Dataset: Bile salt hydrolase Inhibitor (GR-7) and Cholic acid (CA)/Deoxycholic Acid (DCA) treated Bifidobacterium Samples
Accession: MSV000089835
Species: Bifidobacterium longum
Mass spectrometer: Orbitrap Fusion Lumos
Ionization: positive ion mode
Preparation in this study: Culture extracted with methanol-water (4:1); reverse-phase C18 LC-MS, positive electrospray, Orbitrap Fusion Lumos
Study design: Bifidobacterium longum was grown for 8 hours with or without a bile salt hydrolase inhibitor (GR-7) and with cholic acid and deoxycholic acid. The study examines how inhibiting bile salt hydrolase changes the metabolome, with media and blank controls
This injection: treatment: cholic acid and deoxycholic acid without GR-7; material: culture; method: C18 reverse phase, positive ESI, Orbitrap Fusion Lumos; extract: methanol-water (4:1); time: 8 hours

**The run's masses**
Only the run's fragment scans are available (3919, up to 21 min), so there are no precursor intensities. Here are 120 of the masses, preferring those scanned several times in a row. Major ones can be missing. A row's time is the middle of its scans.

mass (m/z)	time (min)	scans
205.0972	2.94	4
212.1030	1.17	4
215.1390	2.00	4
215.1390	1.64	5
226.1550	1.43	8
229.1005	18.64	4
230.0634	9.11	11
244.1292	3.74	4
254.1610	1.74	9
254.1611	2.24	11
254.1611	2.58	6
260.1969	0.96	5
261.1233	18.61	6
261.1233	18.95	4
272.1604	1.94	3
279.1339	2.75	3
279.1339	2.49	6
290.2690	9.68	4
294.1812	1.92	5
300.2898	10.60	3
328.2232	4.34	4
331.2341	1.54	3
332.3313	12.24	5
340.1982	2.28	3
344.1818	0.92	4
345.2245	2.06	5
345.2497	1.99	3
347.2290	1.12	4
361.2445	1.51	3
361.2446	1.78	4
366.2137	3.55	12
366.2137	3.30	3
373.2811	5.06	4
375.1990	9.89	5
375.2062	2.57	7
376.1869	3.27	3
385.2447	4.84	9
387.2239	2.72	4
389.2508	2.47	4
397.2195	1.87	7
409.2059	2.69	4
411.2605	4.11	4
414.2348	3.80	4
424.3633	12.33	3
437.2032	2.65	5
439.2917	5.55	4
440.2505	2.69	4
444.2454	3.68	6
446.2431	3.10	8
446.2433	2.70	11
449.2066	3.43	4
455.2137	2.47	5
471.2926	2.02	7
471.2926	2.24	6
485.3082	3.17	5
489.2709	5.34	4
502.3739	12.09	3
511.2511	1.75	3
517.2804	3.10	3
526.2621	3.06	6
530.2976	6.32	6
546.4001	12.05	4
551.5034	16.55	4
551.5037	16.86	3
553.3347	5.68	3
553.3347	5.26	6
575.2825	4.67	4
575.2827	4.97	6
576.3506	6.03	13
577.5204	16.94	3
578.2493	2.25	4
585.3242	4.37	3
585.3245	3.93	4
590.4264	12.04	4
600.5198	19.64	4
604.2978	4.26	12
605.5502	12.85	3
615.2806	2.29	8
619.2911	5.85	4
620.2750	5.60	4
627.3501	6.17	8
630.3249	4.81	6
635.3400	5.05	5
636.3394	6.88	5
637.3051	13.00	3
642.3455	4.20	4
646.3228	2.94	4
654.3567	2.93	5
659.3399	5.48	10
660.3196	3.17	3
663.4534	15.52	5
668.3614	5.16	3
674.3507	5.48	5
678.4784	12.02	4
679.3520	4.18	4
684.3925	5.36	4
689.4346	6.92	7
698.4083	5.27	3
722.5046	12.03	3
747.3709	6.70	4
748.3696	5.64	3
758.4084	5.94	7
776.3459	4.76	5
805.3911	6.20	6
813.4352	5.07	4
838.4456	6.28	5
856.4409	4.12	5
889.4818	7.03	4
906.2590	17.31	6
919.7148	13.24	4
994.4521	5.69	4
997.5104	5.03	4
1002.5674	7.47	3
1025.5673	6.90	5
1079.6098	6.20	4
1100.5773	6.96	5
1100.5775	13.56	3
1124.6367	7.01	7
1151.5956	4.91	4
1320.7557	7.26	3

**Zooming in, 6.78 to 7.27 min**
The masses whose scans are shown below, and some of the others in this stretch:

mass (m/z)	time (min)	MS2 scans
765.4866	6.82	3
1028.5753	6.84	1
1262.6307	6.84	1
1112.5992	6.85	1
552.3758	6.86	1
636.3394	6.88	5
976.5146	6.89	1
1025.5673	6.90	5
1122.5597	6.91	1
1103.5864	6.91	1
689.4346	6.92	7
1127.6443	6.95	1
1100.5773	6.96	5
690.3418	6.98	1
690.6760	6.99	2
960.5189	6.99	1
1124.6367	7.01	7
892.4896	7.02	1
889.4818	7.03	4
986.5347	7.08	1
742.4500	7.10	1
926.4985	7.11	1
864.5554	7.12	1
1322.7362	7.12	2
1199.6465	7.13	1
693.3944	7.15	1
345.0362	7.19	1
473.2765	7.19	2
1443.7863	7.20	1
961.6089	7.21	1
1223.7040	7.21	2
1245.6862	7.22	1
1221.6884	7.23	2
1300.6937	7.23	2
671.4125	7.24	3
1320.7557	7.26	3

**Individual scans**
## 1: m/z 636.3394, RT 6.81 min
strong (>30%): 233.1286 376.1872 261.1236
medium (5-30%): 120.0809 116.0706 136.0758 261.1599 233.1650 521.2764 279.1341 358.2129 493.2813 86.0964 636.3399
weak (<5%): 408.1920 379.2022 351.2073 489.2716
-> Likely formula C34H45N5O7 ([M+H]+, ion C34H46N5O7+). (p = 1.00).
Candidates for C34H45N5O7 [M+H]+, with the chance of each: CC(C)CC(NC(=O)C(N)Cc1ccccc1)C(=O)N1CCCC1C(=O)NC(Cc1ccc(O)cc1)C(=O)N1CCCC1C(=O)O (in silico): 6%; CCC(C)C(NC(=O)C(N)Cc1ccccc1)C(=O)N1CCCC1C(=O)NC(Cc1ccc(O)cc1)C(=O)N1CCCC1C(=O)O (in silico): 5%; none of these: 89%
Annotated peaks: 636.3399 C34H46N5O7+ precursor; 521.2764 C29H37N4O5+ loss of C5H9NO2; 493.2813 C28H37N4O4+ loss of C6H9NO3; 376.1872 C19H26N3O5+; 358.2129 C20H28N3O3+; 279.1341 C14H19N2O4+; 261.1599 C15H21N2O2+; 261.1236 C14H17N2O3+; 233.1650 C14H21N2O+; 233.1286 C13H17N2O2+; 136.0758 C8H10NO+; 120.0809 C8H10N+; 116.0706 C5H10NO2+; 86.0964 C5H12N+

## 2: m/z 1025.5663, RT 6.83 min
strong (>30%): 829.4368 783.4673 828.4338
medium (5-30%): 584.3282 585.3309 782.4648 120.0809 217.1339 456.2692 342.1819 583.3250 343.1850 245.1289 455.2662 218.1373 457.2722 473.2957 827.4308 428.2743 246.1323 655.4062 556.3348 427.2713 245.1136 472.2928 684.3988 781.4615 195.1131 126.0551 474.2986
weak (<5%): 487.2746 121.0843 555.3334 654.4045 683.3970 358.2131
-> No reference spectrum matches. Formula: undetermined. Small ions: 126.0551 C6H8NO2+, 120.0809 C8H10N+. Commonly read as 120.0809 (phenylalanine immonium), though other structures fit.

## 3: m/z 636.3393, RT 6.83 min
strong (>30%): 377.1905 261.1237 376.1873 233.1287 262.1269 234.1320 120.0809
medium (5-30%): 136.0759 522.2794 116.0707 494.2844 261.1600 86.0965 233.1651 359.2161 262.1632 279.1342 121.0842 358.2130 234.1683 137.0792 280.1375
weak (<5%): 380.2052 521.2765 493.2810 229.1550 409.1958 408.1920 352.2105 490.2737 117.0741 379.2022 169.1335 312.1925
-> Likely formula C34H45N5O7 ([M+H]+, ion C34H46N5O7+). (p = 1.00).
Annotated peaks: 494.2844 C25H40N3O7+ loss of C9H6N2; 377.1905 C14H27N5O7+•; 376.1873 C19H26N3O5+; 359.2161 C15H29N5O5+•; 358.2130 C20H28N3O3+; 279.1342 C14H19N2O4+; 261.1600 C15H21N2O2+; 261.1237 C14H17N2O3+; 233.1651 C14H21N2O+; 233.1287 C13H17N2O2+; 136.0759 C8H10NO+; 120.0809 C8H10N+; 116.0707 C5H10NO2+; 86.0965 C5H12N+

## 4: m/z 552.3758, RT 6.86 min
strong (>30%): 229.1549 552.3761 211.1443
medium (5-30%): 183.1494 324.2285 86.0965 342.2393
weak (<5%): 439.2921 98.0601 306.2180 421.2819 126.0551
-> Likely formula C28H49N5O6 ([M+H]+, ion C28H50N5O6+). (p = 1.00).
Candidates for C28H49N5O6 [M+H]+, with the chance of each: CC(C)CC(N)C(=O)N1CCCC1C(=O)NC(CC(C)C)C(=O)N1CCCC1C(=O)NC(CC(C)C)C(=O)O: 33%; CCC(C)C(N)C(=O)N1CCCC1C(=O)NC(C(=O)N1CCCC1C(=O)NC(C(=O)O)C(C)CC)C(C)CC (in silico): 10%; none of these: 57%
Annotated peaks: 552.3761 C28H50N5O6+ precursor; 342.2393 C17H32N3O4+; 324.2285 C17H30N3O3+; 229.1549 C11H21N2O3+; 211.1443 C11H19N2O2+; 183.1494 C10H19N2O+; 86.0965 C5H12N+

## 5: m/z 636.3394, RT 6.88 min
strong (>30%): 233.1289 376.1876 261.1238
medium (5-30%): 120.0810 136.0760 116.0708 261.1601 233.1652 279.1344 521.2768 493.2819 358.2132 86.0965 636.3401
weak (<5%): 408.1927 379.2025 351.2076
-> Likely formula C34H45N5O7 ([M+H]+, ion C34H46N5O7+). (p = 1.00).
Candidates for C34H45N5O7 [M+H]+, with the chance of each: CC(C)CC(NC(=O)C(N)Cc1ccccc1)C(=O)N1CCCC1C(=O)NC(Cc1ccc(O)cc1)C(=O)N1CCCC1C(=O)O (in silico): 6%; CCC(C)C(NC(=O)C(N)Cc1ccccc1)C(=O)N1CCCC1C(=O)NC(Cc1ccc(O)cc1)C(=O)N1CCCC1C(=O)O (in silico): 5%; none of these: 89%
Annotated peaks: 636.3401 C34H46N5O7+ precursor; 376.1876 C21H28O6+•; 279.1344 C14H19N2O4+; 261.1601 C15H21N2O2+; 261.1238 C14H17N2O3+; 233.1652 C14H21N2O+; 233.1289 C13H17N2O2+; 136.0760 C8H10NO+; 120.0810 C8H10N+; 116.0708 C5H10NO2+; 86.0965 C5H12N+

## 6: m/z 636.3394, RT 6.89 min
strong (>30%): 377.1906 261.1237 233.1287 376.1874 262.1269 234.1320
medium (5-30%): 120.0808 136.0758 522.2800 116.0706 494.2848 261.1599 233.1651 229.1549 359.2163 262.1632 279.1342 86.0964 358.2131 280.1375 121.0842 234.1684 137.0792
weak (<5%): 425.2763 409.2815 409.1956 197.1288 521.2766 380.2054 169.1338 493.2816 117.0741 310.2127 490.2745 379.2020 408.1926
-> Likely formula C34H45N5O7 ([M+H]+, ion C34H46N5O7+). (p = 1.00).
Annotated peaks: 494.2848 C25H40N3O7+ loss of C9H6N2; 425.2763 C21H37N4O5+; 409.2815 C21H37N4O4+; 409.1956 C20H29N2O7+; 377.1906 C14H27N5O7+•; 358.2131 C20H28N3O3+; 279.1342 C14H19N2O4+; 261.1599 C15H21N2O2+; 261.1237 C14H17N2O3+; 233.1651 C14H21N2O+; 233.1287 C13H17N2O2+; 229.1549 C11H21N2O3+; 197.1288 C10H17N2O2+; 136.0758 C8H10NO+; 120.0808 C8H10N+; 116.0706 C5H10NO2+; 86.0964 C5H12N+

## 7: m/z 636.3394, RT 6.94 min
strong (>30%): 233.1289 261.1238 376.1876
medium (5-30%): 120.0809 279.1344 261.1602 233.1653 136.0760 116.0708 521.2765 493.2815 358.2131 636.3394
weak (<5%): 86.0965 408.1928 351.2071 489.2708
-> Likely formula C34H45N5O7 ([M+H]+, ion C34H46N5O7+). (p = 1.00).
Candidates for C34H45N5O7 [M+H]+, with the chance of each: CC(C)CC(NC(=O)C(N)Cc1ccccc1)C(=O)N1CCCC1C(=O)NC(Cc1ccc(O)cc1)C(=O)N1CCCC1C(=O)O (in silico): 6%; CCC(C)C(NC(=O)C(N)Cc1ccccc1)C(=O)N1CCCC1C(=O)NC(Cc1ccc(O)cc1)C(=O)N1CCCC1C(=O)O (in silico): 5%; none of these: 89%
Annotated peaks: 636.3394 C34H46N5O7+ precursor; 521.2765 C29H37N4O5+ loss of C5H9NO2; 493.2815 C28H37N4O4+ loss of C6H9NO3; 376.1876 C21H28O6+•; 358.2131 C20H28N3O3+; 279.1344 C14H19N2O4+; 261.1602 C15H21N2O2+; 261.1238 C14H17N2O3+; 233.1653 C14H21N2O+; 233.1289 C13H17N2O2+; 136.0760 C8H10NO+; 120.0809 C8H10N+; 116.0708 C5H10NO2+

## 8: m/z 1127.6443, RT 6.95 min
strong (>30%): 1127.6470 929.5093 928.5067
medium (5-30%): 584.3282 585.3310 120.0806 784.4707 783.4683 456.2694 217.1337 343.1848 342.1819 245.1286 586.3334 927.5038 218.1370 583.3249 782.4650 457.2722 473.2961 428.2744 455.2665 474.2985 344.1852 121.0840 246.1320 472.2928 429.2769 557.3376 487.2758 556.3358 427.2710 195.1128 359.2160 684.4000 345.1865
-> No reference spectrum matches. Formula: undetermined. Small ions: 120.0806 C8H10N+. Commonly read as 120.0806 (phenylalanine immonium), though other structures fit.

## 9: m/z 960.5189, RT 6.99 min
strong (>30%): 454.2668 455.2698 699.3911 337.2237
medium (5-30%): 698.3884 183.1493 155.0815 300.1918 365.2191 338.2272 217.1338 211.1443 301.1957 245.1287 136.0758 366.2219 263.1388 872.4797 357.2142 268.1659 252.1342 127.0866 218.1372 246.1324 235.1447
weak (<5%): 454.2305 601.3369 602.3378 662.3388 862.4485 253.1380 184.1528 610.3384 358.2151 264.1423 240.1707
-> Likely formula C49H69N9O11 ([M+H]+, ion C49H70N9O11+). (p = 0.82).
Annotated peaks: 699.3911 C32H55N6O11+; 357.2142 C17H25N8O+; 337.2237 C17H29N4O3+; 300.1918 C14H26N3O4+; 268.1659 C13H22N3O3+; 263.1388 C14H19N2O3+; 252.1342 C12H18N3O3+; 245.1287 C14H17N2O2+; 235.1447 C13H19N2O2+; 217.1338 C13H17N2O+; 211.1443 C11H19N2O2+; 183.1493 C10H19N2O+; 155.0815 C7H11N2O2+; 136.0758 C8H10NO+; 127.0866 C6H11N2O+

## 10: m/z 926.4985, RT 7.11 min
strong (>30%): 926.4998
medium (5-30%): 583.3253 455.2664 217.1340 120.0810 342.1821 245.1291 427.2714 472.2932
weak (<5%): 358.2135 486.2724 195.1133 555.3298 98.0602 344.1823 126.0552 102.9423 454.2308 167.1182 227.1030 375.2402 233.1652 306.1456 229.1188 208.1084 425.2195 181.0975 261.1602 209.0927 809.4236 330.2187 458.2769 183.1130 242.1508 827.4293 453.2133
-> Likely formula C45H67N9O12 ([M+H]+, ion C45H68N9O12+). (p = 0.78).
Annotated peaks: 926.4998 C45H68N9O12+ precursor; 827.4293 C40H59N8O11+ loss of C5H9NO; 583.3253 C34H47O8+; 486.2724 C26H32N9O+; 472.2932 C26H34N9+; 455.2664 C26H31N8+; 454.2308 C21H28N9O3+; 427.2714 C26H37NO4+•; 425.2195 C24H25N8+; 375.2402 C22H33NO4+•; 358.2135 C22H30O4+•; 342.1821 C21H26O4+•; 306.1456 C16H16N7+; 261.1602 C15H21N2O2+; 245.1291 C14H17N2O2+; 233.1652 C14H21N2O+; 217.1340 C13H17N2O+; 209.0927 C10H13N2O3+; 208.1084 C10H14N3O2+; 195.1133 C10H15N2O2+; 183.1130 C9H15N2O2+; 181.0975 C9H13N2O2+; 167.1182 C9H15N2O+; 126.0552 C6H8NO2+; 120.0810 C8H10N+; 98.0602 C5H8NO+

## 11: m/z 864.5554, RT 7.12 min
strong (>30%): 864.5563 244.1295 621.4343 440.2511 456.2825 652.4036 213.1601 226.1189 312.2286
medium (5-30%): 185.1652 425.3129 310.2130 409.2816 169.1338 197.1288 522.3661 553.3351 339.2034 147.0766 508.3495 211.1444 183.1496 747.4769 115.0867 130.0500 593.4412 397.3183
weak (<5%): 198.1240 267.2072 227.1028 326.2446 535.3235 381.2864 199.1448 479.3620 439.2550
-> Likely formula C42H73N9O10 ([M+H]+, ion C42H74N9O10+). (p = 0.94).
Annotated peaks: 864.5563 C42H74N9O10+ precursor; 522.3661 C28H44N9O+; 312.2286 C16H30N3O3+; 310.2130 C16H28N3O3+; 267.2072 C15H27N2O2+; 227.1028 C10H15N2O4+; 226.1189 C10H16N3O3+; 213.1601 C11H21N2O2+; 211.1444 C11H19N2O2+; 198.1240 C9H16N3O2+; 197.1288 C10H17N2O2+; 185.1652 C10H21N2O+; 183.1496 C10H19N2O+; 169.1338 C9H17N2O+; 147.0766 C5H11N2O3+; 130.0500 C5H8NO3+; 115.0867 C5H11N2O+

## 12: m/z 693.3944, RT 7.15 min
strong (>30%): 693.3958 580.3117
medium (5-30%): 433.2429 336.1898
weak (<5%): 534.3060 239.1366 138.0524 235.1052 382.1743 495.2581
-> Likely formula C35H54N6O7 ([M+Na]+, ion C35H54N6NaO7+). (p = 0.99).
Candidates for C35H54N6O7 [M+Na]+, with the chance of each: CC(C)CC(NC(=O)C(Cc1ccccc1)NC(=O)C1CCCN1C(=O)C1CCCN1C(=O)C(NC(=O)C(N)C(C)C)C(C)C)C(=O)O: 45%; CCC(C)C(NC(=O)C(Cc1ccccc1)NC(=O)C1CCCN1C(=O)C1CCCN1C(=O)C(NC(=O)C(N)C(C)C)C(C)C)C(=O)O (in silico): 5%; none of these: 50%
Annotated peaks: 693.3958 C35H54N6NaO7+ precursor; 336.1898 C15H27N3NaO4+; 239.1366 C10H20N2NaO3+; 235.1052 C10H16N2NaO3+; 138.0524 C5H9NNaO2+

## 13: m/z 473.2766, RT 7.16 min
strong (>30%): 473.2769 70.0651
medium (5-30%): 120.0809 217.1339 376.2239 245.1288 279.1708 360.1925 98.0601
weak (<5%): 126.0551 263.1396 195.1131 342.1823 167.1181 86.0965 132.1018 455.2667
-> Likely formula C25H36N4O5 ([M+H]+, ion C25H37N4O5+). (p = 1.00).
Candidates for C25H36N4O5 [M+H]+, with the chance of each: CC(C)CC(NC(=O)C(Cc1ccccc1)NC(=O)C1CCCN1C(=O)C1CCCN1)C(=O)O (in silico): 16%; CCC(C)C(NC(=O)C(Cc1ccccc1)NC(=O)C1CCCN1C(=O)C1CCCN1)C(=O)O (in silico): 7%; none of these: 77%
Annotated peaks: 473.2769 C25H37N4O5+ precursor; 279.1708 C15H23N2O3+ loss of C10H14N2O2; 263.1396 C14H19N2O3+; 245.1288 C14H17N2O2+; 217.1339 C13H17N2O+; 195.1131 C10H15N2O2+; 167.1181 C9H15N2O+; 126.0551 C6H8NO2+; 120.0809 C8H10N+; 98.0601 C5H8NO+; 70.0651 C4H8N+

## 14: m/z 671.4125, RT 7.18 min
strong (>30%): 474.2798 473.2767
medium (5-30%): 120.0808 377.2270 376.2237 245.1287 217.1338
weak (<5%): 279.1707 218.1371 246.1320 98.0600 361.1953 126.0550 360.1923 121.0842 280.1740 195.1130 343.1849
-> [M+H]+ of C35H54N6O7; a weak lead is CC(C)CC(NC(=O)C(Cc1ccccc1)NC(=O)C1CCCN1C(=O)C1CCCN1C(=O)C(NC(=O)C(N)C(C)C)C(C)C)C(=O)O or something close to it. (p = 0.56).
Annotated peaks: 474.2798 C20H38N6O7+•; 376.2237 C20H30N3O4+; 245.1287 C14H17N2O2+; 217.1338 C13H17N2O+; 120.0808 C8H10N+

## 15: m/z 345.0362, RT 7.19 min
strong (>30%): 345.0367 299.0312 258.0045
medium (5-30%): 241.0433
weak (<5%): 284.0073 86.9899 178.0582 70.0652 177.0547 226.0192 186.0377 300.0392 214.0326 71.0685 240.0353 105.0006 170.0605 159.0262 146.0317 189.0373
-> Likely formula C16H12N2O3S2 ([M+H]+, ion C16H13N2O3S2+). (p = 0.96).
Candidates for C16H12N2O3S2 [M+H]+, with the chance of each: O=C(O)C1CSC(C2=NC3=CC(C=c4cc(O)ccc4=C3)S2)=N1: 12%; COc1ccc2c(ccc3nc(C4=NC(C(=O)O)CS4)sc32)c1 (in silico): 10%; O=C(O)C1CSC(c2cc(O)c3c(c2)Sc2ccccc2N3)=N1 (in silico): 3%; none of these: 75%
Annotated peaks: 345.0367 C16H13N2O3S2+ precursor; 299.0312 C15H11N2OS2+ loss of CH2O2; 258.0045 C13H8NOS2+ loss of C3H5NO2; 241.0433 C13H9N2OS+ loss of C3H4O2S; 86.9899 C3H3OS+

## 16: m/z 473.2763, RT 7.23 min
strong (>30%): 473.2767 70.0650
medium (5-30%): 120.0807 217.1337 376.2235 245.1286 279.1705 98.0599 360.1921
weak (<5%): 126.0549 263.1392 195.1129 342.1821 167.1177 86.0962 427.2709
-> Likely formula C25H36N4O5 ([M+H]+, ion C25H37N4O5+). (p = 1.00). Likely class: Polypeptides.
Candidates for C25H36N4O5 [M+H]+, with the chance of each: CC(C)CC(NC(=O)C(Cc1ccccc1)NC(=O)C1CCCN1C(=O)C1CCCN1)C(=O)O (in silico): 16%; CCC(C)C(NC(=O)C(Cc1ccccc1)NC(=O)C1CCCN1C(=O)C1CCCN1)C(=O)O (in silico): 7%; none of these: 77%
Annotated peaks: 473.2767 C25H37N4O5+ precursor; 376.2235 C20H30N3O4+ loss of C5H7NO; 360.1921 C19H26N3O4+ loss of C6H11NO; 279.1705 C15H23N2O3+ loss of C10H14N2O2; 263.1392 C14H19N2O3+; 245.1286 C14H17N2O2+; 217.1337 C13H17N2O+; 195.1129 C10H15N2O2+; 167.1177 C9H15N2O+; 126.0549 C6H8NO2+; 120.0807 C8H10N+; 98.0599 C5H8NO+; 70.0650 C4H8N+

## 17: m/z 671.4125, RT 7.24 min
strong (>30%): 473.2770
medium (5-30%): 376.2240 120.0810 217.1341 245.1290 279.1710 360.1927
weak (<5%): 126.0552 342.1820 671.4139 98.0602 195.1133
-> Likely formula C35H54N6O7 ([M+H]+, ion C35H55N6O7+). (p = 1.00).
Candidates for C35H54N6O7 [M+H]+, with the chance of each: CC(C)CC(NC(=O)C(Cc1ccccc1)NC(=O)C1CCCN1C(=O)C1CCCN1C(=O)C(NC(=O)C(N)C(C)C)C(C)C)C(=O)O: 47%; CCC(C)C(NC(=O)C(Cc1ccccc1)NC(=O)C1CCCN1C(=O)C1CCCN1C(=O)C(NC(=O)C(N)C(C)C)C(C)C)C(=O)O (in silico): 3%; none of these: 50%
Annotated peaks: 671.4139 C35H55N6O7+ precursor; 473.2770 C27H39NO6+•; 376.2240 C22H32O5+•; 279.1710 C15H23N2O3+; 245.1290 C14H17N2O2+; 217.1341 C13H17N2O+; 120.0810 C8H10N+

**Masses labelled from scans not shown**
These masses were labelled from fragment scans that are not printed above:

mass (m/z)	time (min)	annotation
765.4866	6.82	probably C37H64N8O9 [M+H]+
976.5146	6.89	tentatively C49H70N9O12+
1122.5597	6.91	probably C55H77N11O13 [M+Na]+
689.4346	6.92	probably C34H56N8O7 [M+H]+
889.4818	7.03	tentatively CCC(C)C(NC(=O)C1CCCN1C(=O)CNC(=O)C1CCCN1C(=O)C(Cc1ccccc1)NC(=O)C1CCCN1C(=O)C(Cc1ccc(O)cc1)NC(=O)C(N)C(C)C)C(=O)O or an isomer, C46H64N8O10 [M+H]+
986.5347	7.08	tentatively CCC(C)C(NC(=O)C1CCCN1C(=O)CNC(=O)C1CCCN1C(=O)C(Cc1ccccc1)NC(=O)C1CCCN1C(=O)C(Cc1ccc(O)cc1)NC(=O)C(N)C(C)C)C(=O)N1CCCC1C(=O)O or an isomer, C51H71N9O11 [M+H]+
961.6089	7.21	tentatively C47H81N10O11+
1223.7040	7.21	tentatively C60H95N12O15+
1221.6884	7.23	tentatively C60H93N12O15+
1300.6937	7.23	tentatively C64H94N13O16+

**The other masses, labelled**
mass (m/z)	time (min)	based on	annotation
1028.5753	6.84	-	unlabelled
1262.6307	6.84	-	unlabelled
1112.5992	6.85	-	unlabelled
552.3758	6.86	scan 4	probably C28H49N5O6 [M+H]+
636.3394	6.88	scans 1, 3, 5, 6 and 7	probably C34H45N5O7 [M+H]+
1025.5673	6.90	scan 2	unlabelled
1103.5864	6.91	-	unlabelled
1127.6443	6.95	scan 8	unlabelled
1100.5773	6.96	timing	probably [M+H]+ of the molecule that gives 1122.5597 (C55H77N11O13)
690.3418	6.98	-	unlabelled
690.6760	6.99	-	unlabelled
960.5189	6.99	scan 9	probably C49H69N9O11 [M+H]+
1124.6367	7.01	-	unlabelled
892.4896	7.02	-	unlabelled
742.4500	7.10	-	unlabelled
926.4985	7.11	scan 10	probably C45H67N9O12 [M+H]+
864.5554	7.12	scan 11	probably C42H73N9O10 [M+H]+
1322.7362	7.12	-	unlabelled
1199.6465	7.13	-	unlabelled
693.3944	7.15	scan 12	probably C35H54N6O7 [M+Na]+
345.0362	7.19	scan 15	probably C16H12N2O3S2 [M+H]+
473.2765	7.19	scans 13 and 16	probably C25H36N4O5 [M+H]+
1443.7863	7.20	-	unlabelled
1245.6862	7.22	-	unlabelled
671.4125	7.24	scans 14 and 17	tentatively CC(C)CC(NC(=O)C(Cc1ccccc1)NC(=O)C1CCCN1C(=O)C1CCCN1C(=O)C(NC(=O)C(N)C(C)C)C(C)C)C(=O)O or an isomer, C35H54N6O7 [M+H]+
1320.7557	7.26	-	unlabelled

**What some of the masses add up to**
- At 6.91 min, 2 masses probably come from one molecule, C55H77N11O13: 1122.5597 [M+Na]+ and 1100.5773 [M+H]+.